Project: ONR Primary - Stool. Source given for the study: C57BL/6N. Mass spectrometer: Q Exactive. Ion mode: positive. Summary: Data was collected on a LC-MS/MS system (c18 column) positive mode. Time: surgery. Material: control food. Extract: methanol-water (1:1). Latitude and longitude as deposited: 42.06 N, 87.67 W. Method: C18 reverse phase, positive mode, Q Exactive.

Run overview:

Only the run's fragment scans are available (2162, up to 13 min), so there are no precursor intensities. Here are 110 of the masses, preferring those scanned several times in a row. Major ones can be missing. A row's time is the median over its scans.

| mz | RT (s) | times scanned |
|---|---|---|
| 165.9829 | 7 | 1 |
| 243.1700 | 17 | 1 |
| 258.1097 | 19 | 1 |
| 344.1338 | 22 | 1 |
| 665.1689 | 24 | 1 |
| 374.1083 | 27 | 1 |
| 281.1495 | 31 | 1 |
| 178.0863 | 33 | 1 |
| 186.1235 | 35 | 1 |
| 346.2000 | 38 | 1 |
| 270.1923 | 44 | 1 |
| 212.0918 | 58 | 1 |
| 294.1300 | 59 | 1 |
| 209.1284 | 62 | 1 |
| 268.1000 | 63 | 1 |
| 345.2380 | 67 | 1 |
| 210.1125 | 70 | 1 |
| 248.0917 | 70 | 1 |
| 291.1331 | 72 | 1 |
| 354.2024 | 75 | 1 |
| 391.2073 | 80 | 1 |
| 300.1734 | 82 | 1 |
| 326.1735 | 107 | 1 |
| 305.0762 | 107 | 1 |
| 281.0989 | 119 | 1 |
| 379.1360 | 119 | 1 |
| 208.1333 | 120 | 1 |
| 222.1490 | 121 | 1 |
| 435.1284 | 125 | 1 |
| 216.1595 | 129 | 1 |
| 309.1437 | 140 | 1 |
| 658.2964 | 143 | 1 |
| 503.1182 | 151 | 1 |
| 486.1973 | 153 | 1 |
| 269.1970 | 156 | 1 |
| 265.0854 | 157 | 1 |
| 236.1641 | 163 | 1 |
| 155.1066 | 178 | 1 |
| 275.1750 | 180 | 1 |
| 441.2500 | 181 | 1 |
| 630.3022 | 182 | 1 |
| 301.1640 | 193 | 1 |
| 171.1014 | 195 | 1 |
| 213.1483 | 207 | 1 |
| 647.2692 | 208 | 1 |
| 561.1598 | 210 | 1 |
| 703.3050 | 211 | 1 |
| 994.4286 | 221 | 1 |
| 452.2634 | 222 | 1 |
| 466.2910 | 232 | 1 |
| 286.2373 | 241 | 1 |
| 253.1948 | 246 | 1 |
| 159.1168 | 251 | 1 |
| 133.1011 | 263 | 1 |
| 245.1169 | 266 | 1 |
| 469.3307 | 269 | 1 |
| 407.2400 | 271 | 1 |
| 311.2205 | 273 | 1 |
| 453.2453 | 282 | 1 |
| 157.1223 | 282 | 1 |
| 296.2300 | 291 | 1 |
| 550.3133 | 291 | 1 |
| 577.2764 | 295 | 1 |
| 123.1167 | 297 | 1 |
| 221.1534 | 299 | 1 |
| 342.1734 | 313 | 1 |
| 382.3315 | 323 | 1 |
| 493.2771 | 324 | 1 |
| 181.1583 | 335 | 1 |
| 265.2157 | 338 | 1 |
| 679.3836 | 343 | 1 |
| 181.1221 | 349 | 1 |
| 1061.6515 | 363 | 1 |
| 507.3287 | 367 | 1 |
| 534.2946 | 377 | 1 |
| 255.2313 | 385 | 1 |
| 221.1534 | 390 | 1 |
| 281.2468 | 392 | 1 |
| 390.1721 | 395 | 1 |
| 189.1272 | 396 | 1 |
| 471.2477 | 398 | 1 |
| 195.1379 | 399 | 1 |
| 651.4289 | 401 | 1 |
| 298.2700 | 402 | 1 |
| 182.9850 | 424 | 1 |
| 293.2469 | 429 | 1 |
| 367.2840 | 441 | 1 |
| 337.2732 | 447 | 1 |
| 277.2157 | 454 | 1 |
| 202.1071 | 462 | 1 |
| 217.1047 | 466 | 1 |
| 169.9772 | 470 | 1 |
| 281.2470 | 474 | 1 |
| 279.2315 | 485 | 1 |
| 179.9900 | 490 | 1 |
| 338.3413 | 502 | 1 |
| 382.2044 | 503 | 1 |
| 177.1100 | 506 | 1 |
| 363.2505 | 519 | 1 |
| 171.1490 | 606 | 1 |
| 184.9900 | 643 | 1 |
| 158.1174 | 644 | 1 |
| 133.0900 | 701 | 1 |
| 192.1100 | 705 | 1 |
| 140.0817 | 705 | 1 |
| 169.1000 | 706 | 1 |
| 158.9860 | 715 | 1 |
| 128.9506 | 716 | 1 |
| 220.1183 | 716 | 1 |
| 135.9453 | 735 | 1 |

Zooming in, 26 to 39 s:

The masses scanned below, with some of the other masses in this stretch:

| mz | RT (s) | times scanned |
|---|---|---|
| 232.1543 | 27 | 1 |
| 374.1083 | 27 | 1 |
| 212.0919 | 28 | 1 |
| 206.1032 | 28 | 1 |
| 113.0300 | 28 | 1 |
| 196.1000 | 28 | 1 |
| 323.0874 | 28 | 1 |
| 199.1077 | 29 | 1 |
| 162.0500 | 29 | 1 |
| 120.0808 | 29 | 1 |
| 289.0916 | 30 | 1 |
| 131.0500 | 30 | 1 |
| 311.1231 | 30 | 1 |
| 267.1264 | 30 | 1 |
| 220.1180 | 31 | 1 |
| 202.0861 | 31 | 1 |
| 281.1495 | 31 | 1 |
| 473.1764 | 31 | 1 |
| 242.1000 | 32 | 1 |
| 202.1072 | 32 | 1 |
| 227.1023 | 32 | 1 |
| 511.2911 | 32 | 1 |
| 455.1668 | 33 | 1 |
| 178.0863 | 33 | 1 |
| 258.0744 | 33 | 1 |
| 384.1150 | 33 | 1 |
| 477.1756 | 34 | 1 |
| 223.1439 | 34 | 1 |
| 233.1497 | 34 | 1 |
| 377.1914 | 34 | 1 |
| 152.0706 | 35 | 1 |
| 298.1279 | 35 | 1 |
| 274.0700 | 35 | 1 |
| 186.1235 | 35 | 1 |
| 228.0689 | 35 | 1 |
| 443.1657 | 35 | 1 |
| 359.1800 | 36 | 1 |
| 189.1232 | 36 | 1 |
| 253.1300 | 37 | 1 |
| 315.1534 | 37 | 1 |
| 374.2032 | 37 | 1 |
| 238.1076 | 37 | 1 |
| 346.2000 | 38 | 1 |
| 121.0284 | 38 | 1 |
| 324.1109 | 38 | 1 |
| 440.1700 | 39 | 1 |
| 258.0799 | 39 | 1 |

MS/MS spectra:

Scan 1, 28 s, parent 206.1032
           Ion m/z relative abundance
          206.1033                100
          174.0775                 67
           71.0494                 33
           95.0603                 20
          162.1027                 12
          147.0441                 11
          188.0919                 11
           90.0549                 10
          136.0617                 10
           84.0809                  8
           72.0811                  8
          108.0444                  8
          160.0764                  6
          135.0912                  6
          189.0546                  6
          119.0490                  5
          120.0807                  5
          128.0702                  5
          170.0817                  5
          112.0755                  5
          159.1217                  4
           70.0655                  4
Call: Candidate ion formulas, none certain: C9H12N5O+ 0.89. Losses from the precursor: H2O to 188.0919, CH4O to 174.0775. By mass alone: 174.0775 C8H8N5+, 162.1027 C9H12N3+, 95.0603 C5H7N2+, 71.0494 C4H7O+.

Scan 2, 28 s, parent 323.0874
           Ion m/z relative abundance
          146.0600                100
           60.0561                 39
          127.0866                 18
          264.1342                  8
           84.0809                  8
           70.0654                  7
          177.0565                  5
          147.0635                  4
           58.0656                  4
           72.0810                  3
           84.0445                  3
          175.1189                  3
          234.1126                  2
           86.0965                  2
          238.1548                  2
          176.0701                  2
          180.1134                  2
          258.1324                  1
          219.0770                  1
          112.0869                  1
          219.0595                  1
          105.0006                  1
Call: By mass alone: 127.0866 C6H11N2O+, 84.0809 C5H10N+, 70.0654 C4H8N+.

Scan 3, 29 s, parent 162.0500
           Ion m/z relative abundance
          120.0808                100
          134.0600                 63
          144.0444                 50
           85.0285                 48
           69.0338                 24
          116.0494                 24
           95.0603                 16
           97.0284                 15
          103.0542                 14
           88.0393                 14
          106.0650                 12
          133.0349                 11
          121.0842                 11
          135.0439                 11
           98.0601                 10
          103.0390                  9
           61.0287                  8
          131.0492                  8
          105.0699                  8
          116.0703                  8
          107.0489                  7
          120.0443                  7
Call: By mass alone: 103.0542 C8H7+, 95.0603 C5H7N2+, 88.0393 C3H6NO2+, 61.0287 C2H5O2+.

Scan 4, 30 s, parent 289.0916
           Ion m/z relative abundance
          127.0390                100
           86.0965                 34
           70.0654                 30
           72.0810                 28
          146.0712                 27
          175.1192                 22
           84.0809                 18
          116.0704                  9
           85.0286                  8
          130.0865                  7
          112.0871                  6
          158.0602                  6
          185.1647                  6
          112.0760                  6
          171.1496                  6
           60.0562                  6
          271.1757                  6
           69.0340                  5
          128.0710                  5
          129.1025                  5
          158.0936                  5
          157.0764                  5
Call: Losses from the precursor: C6H10O5 to 127.0390. By mass alone: 146.0712 C8H8N3+, 127.0390 C6H7O3+, 86.0965 C5H12N+, 72.0810 C4H10N+, 70.0654 C4H8N+.

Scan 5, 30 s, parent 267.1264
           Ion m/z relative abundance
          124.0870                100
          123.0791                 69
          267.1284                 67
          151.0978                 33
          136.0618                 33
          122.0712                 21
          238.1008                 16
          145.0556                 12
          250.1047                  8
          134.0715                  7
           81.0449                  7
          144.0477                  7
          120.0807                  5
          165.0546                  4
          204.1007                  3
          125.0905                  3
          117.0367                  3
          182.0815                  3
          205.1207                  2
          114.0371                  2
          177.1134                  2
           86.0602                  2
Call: Ion formula probably C12H19N4OS+.

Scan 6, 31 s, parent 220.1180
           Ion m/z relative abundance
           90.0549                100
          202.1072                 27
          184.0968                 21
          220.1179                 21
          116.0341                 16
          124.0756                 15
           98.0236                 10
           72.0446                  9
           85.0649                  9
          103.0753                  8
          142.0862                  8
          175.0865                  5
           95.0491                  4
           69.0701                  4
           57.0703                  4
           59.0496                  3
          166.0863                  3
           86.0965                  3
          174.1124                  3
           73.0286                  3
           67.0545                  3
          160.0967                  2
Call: Neutral losses: H2O (water) to 202.1072, H4O2 (two waters) to 184.0968. C9H17NO5, seen as [M+H]+. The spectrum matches pantothenic acid, CC(C)(CO)C(O)C(=O)NCCC(=O)O (MSI level 2).

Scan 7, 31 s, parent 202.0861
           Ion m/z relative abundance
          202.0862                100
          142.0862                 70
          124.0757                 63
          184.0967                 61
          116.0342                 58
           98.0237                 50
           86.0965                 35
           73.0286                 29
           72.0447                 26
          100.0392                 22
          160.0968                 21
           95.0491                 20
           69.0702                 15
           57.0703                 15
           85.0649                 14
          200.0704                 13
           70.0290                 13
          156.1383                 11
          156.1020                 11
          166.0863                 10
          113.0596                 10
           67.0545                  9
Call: Fragment formulas: 98.0237 C4H4NO2+, 73.0286 C3H5O2+, 72.0447 C3H6NO+. Ion formula probably C12H12NO2+.

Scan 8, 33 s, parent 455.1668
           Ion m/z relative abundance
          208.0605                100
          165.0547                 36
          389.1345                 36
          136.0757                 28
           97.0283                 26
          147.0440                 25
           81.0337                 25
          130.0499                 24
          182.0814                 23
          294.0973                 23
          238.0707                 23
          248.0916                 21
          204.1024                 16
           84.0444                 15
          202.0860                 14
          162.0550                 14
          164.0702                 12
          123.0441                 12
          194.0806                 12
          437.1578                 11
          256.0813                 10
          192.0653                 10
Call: Ion formula probably C20H27N2O10+. Another ion of the same compound would help confirm this.

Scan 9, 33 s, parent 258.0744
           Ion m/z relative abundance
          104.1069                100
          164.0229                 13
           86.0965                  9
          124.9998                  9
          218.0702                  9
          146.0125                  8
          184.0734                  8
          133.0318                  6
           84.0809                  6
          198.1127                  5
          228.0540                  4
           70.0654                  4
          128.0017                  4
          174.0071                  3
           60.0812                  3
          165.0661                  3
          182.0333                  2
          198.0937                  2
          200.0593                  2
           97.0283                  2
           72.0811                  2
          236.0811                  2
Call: Elutes with scan 6, and together they fit one molecule, C9H17NO5, as [M+H]+ there and [M+K]+ here. Going by this scan only: Ion formula probably C12H13NNaO4+. Another ion of the same compound would help confirm this. Some main peaks are unassigned, so the spectrum may be mixed.

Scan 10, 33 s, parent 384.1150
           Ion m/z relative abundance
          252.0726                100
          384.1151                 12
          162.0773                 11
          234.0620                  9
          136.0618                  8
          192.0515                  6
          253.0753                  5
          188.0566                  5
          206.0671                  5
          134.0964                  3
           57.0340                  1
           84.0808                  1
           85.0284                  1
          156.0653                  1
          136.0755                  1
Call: [M+H]+ of S-N6-succinyladenosine (C14H17N5O8); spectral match. O=C(O)CC(Nc1ncnc2c1ncn2C1OC(CO)C(O)C1O)C(=O)O

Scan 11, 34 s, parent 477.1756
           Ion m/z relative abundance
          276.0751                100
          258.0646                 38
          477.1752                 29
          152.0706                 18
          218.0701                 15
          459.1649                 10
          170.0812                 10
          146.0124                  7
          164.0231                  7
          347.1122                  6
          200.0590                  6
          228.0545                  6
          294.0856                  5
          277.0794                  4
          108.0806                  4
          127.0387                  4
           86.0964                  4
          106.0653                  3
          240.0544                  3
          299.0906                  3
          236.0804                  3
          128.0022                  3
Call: Losses from the precursor: H2O to 459.1649. By mass alone: 170.0812 C8H12NO3+, 152.0706 C8H10NO2+.

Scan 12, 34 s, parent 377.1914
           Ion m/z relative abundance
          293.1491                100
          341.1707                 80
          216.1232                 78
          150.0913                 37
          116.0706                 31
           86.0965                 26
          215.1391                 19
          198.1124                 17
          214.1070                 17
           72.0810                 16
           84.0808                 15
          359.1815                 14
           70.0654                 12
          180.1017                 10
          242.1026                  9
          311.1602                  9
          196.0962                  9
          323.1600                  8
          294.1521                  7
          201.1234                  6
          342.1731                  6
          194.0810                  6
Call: Likely formula C16H28N2O8 ([M+H]+, ion C16H29N2O8+).
Possible structures for C16H28N2O8 [M+H]+ (probability): CC(C)C(NCC(=O)C(O)C(O)C(O)CO)C(=O)N1CCCC1C(=O)O (in silico), p=9%; CC(C)C(NCC1(O)OC(CO)C(O)C1O)C(=O)N1CCCC1C(=O)O (in silico), p=5%; not listed, p=86%

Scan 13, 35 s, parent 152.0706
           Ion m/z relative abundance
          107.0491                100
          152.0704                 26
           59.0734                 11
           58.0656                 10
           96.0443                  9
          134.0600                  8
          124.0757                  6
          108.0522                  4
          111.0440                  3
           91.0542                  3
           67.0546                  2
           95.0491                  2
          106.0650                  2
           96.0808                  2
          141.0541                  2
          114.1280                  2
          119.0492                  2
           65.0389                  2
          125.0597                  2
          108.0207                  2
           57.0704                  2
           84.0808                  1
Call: Peaks explained: 107.0491 C7H7O+, 96.0443 C5H6NO+. The ion is C8H10NO2+.

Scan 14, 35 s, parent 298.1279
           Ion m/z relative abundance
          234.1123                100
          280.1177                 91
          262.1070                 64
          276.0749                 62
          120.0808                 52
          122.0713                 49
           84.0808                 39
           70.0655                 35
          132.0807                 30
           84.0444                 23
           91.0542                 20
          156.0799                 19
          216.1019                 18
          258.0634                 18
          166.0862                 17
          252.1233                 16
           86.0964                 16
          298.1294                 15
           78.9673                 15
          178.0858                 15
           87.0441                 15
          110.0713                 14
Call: Likely formula C14H19NO6 ([M+H]+, ion C14H20NO6+).
Possible structures for C14H19NO6 [M+H]+ (probability): O=C(O)C(Cc1ccccc1)NCC(=O)C(O)C(O)CO, p=9%; O=C(O)C(Cc1ccccc1)NCC1(O)OCC(O)C1O, p=6%; not listed, p=85%

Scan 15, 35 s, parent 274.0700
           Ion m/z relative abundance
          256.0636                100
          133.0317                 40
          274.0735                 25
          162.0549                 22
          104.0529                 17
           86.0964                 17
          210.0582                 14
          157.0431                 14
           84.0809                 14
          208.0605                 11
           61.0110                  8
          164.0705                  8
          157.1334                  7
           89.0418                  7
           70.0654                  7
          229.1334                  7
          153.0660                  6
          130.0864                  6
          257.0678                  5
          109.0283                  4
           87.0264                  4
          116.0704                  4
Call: By mass alone: 153.0660 C7H9N2O2+, 130.0864 C6H12NO2+, 86.0964 C5H12N+, 84.0809 C5H10N+, 70.0654 C4H8N+.

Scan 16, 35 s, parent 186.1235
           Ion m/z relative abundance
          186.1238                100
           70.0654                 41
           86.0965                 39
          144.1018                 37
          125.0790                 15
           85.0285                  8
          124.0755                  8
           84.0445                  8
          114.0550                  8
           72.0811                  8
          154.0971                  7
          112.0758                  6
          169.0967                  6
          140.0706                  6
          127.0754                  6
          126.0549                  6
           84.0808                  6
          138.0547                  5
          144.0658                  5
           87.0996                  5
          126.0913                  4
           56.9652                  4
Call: Likely formula C8H15N3O2 ([M+H]+, ion C8H16N3O2+).

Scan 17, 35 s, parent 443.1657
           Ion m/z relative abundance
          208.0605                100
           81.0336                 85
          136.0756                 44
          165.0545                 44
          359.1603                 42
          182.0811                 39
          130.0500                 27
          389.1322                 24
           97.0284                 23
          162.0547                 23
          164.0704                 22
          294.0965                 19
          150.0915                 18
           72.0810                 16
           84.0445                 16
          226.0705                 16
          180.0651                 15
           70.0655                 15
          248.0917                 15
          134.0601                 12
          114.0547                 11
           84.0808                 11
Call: Ion formula probably C19H27N2O10+.

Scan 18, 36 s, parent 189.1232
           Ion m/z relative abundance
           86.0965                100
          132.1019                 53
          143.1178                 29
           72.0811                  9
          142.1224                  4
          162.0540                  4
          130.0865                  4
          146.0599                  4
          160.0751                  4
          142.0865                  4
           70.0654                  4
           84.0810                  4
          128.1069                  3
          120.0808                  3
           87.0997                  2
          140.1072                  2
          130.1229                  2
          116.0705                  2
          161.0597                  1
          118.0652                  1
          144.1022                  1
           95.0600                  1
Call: Likely formula C8H16N2O3 ([M+H]+, ion C8H17N2O3+).
Possible structures for C8H16N2O3 [M+H]+ (probability): Gly-Ile, CCC(C)C(NC(=O)CN)C(=O)O, p=15%; Gly-Leu, CC(C)CC(NC(=O)CN)C(=O)O, p=12%; not listed, p=73%

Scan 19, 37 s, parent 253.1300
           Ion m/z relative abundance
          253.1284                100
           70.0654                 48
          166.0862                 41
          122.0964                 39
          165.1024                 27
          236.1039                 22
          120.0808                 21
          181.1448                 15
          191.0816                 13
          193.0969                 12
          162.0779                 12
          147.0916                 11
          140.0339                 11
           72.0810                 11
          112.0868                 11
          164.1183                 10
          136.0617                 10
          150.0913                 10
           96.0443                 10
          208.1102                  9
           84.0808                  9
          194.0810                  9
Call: Likely formula C11H16N4O3 ([M+H]+, ion C11H17N4O3+).

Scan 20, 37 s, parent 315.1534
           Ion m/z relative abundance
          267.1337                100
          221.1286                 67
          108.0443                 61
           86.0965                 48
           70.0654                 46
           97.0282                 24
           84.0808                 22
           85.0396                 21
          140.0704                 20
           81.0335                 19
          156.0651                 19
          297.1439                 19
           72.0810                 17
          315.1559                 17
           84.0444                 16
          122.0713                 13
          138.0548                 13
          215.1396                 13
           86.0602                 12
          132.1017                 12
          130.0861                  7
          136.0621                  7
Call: Candidate ion formulas, none certain: C14H23N2O6+ 0.53. If right, neutral C14H22N2O6, [M+H]+. Under C14H23N2O6+: peaks explained: 267.1337 C13H19N2O4+, 221.1286 C12H17N2O2+, 108.0443 C6H6NO+, 97.0282 C5H5O2+, 86.0965 C5H12N+, 70.0654 C4H8N+. Losses from the precursor: H2O to 297.1439.

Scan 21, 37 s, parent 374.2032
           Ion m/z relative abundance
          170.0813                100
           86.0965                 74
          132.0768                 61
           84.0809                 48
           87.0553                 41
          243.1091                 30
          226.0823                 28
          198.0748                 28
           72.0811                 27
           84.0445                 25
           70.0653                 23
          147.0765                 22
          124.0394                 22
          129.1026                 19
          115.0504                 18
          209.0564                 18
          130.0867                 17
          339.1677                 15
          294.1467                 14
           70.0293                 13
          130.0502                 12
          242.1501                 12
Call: Candidate ion formulas, none certain: C15H28N5O6+ 0.29. By mass alone: 170.0813 C8H12NO3+, 87.0553 C3H7N2O+, 86.0965 C5H12N+, 84.0809 C5H10N+, 72.0811 C4H10N+.

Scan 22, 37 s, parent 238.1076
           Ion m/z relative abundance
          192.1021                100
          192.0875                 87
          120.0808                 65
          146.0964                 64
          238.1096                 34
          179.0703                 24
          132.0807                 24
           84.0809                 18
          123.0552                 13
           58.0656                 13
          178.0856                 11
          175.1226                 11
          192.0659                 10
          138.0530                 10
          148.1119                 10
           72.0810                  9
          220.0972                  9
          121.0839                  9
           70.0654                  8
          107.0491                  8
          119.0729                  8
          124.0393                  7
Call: Likely formula C12H15NO4 ([M+H]+, ion C12H16NO4+).

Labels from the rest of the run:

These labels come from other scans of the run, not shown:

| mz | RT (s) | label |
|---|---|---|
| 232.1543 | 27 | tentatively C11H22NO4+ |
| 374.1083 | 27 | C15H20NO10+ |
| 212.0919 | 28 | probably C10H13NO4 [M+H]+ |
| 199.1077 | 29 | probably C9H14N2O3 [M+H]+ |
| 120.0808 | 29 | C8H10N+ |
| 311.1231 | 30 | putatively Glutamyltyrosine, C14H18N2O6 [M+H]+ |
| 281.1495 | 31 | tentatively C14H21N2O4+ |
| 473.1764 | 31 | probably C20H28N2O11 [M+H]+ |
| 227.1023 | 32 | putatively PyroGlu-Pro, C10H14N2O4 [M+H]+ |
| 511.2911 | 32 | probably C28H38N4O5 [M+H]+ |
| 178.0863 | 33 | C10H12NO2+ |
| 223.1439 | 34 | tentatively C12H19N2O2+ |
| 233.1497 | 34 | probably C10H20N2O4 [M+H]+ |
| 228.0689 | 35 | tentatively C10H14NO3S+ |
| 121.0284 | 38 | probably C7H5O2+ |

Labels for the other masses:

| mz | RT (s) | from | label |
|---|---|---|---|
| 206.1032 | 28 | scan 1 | unassigned |
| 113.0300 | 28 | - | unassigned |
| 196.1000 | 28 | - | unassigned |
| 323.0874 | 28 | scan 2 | unassigned |
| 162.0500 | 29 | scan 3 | unassigned |
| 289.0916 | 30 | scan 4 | unassigned |
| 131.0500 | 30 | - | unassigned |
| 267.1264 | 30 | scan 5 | tentatively C12H19N4OS+ |
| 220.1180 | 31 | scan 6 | putatively pantothenic acid, C9H17NO5 [M+H]+ |
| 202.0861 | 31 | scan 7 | tentatively C12H12NO2+ |
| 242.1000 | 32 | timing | probably [M+Na]+ of the molecule that gives 220.1180 (putatively pantothenic acid) |
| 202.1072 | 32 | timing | probably [M+H-H2O]+ of the molecule that gives 220.1180 (putatively pantothenic acid) |
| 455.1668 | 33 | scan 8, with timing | probably [M+H-H2O]+ of the molecule that gives 473.1764 (C20H28N2O11) |
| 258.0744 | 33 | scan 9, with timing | tentatively C12H13NNaO4+ (the spectrum may be mixed), though it may just be [M+K]+ of the molecule that gives 220.1180 (putatively pantothenic acid) |
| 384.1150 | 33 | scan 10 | putatively S-N6-succinyladenosine, C14H17N5O8 [M+H]+ |
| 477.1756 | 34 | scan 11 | unassigned |
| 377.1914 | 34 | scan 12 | probably C16H28N2O8 [M+H]+ |
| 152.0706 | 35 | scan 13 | C8H10NO2+ |
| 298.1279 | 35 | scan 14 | probably C14H19NO6 [M+H]+ |
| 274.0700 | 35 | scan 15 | unassigned |
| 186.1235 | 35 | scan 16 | probably C8H15N3O2 [M+H]+ |
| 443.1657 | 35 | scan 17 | tentatively C19H27N2O10+ |
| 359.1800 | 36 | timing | probably [M+H-H2O]+ of the molecule that gives 377.1914 (C16H28N2O8) |
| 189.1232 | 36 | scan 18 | probably C8H16N2O3 [M+H]+ |
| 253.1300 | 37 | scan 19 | probably C11H16N4O3 [M+H]+ |
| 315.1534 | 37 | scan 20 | unassigned |
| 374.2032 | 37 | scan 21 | unassigned |
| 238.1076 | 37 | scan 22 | probably C12H15NO4 [M+H]+ |
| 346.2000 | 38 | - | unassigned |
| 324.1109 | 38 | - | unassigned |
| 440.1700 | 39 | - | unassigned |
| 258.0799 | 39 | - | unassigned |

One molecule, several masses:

- At 31 s, 3 masses probably come from one molecule, putatively pantothenic acid (C9H17NO5): 220.1180 [M+H]+, 242.1000 [M+Na]+ and 202.1072 [M+H-H2O]+.
- At 31 s, 2 masses probably come from one molecule, C20H28N2O11: 473.1764 [M+H]+ and 455.1668 [M+H-H2O]+.
- At 34 s, 2 masses probably come from one molecule, C16H28N2O8: 377.1914 [M+H]+ and 359.1800 [M+H-H2O]+.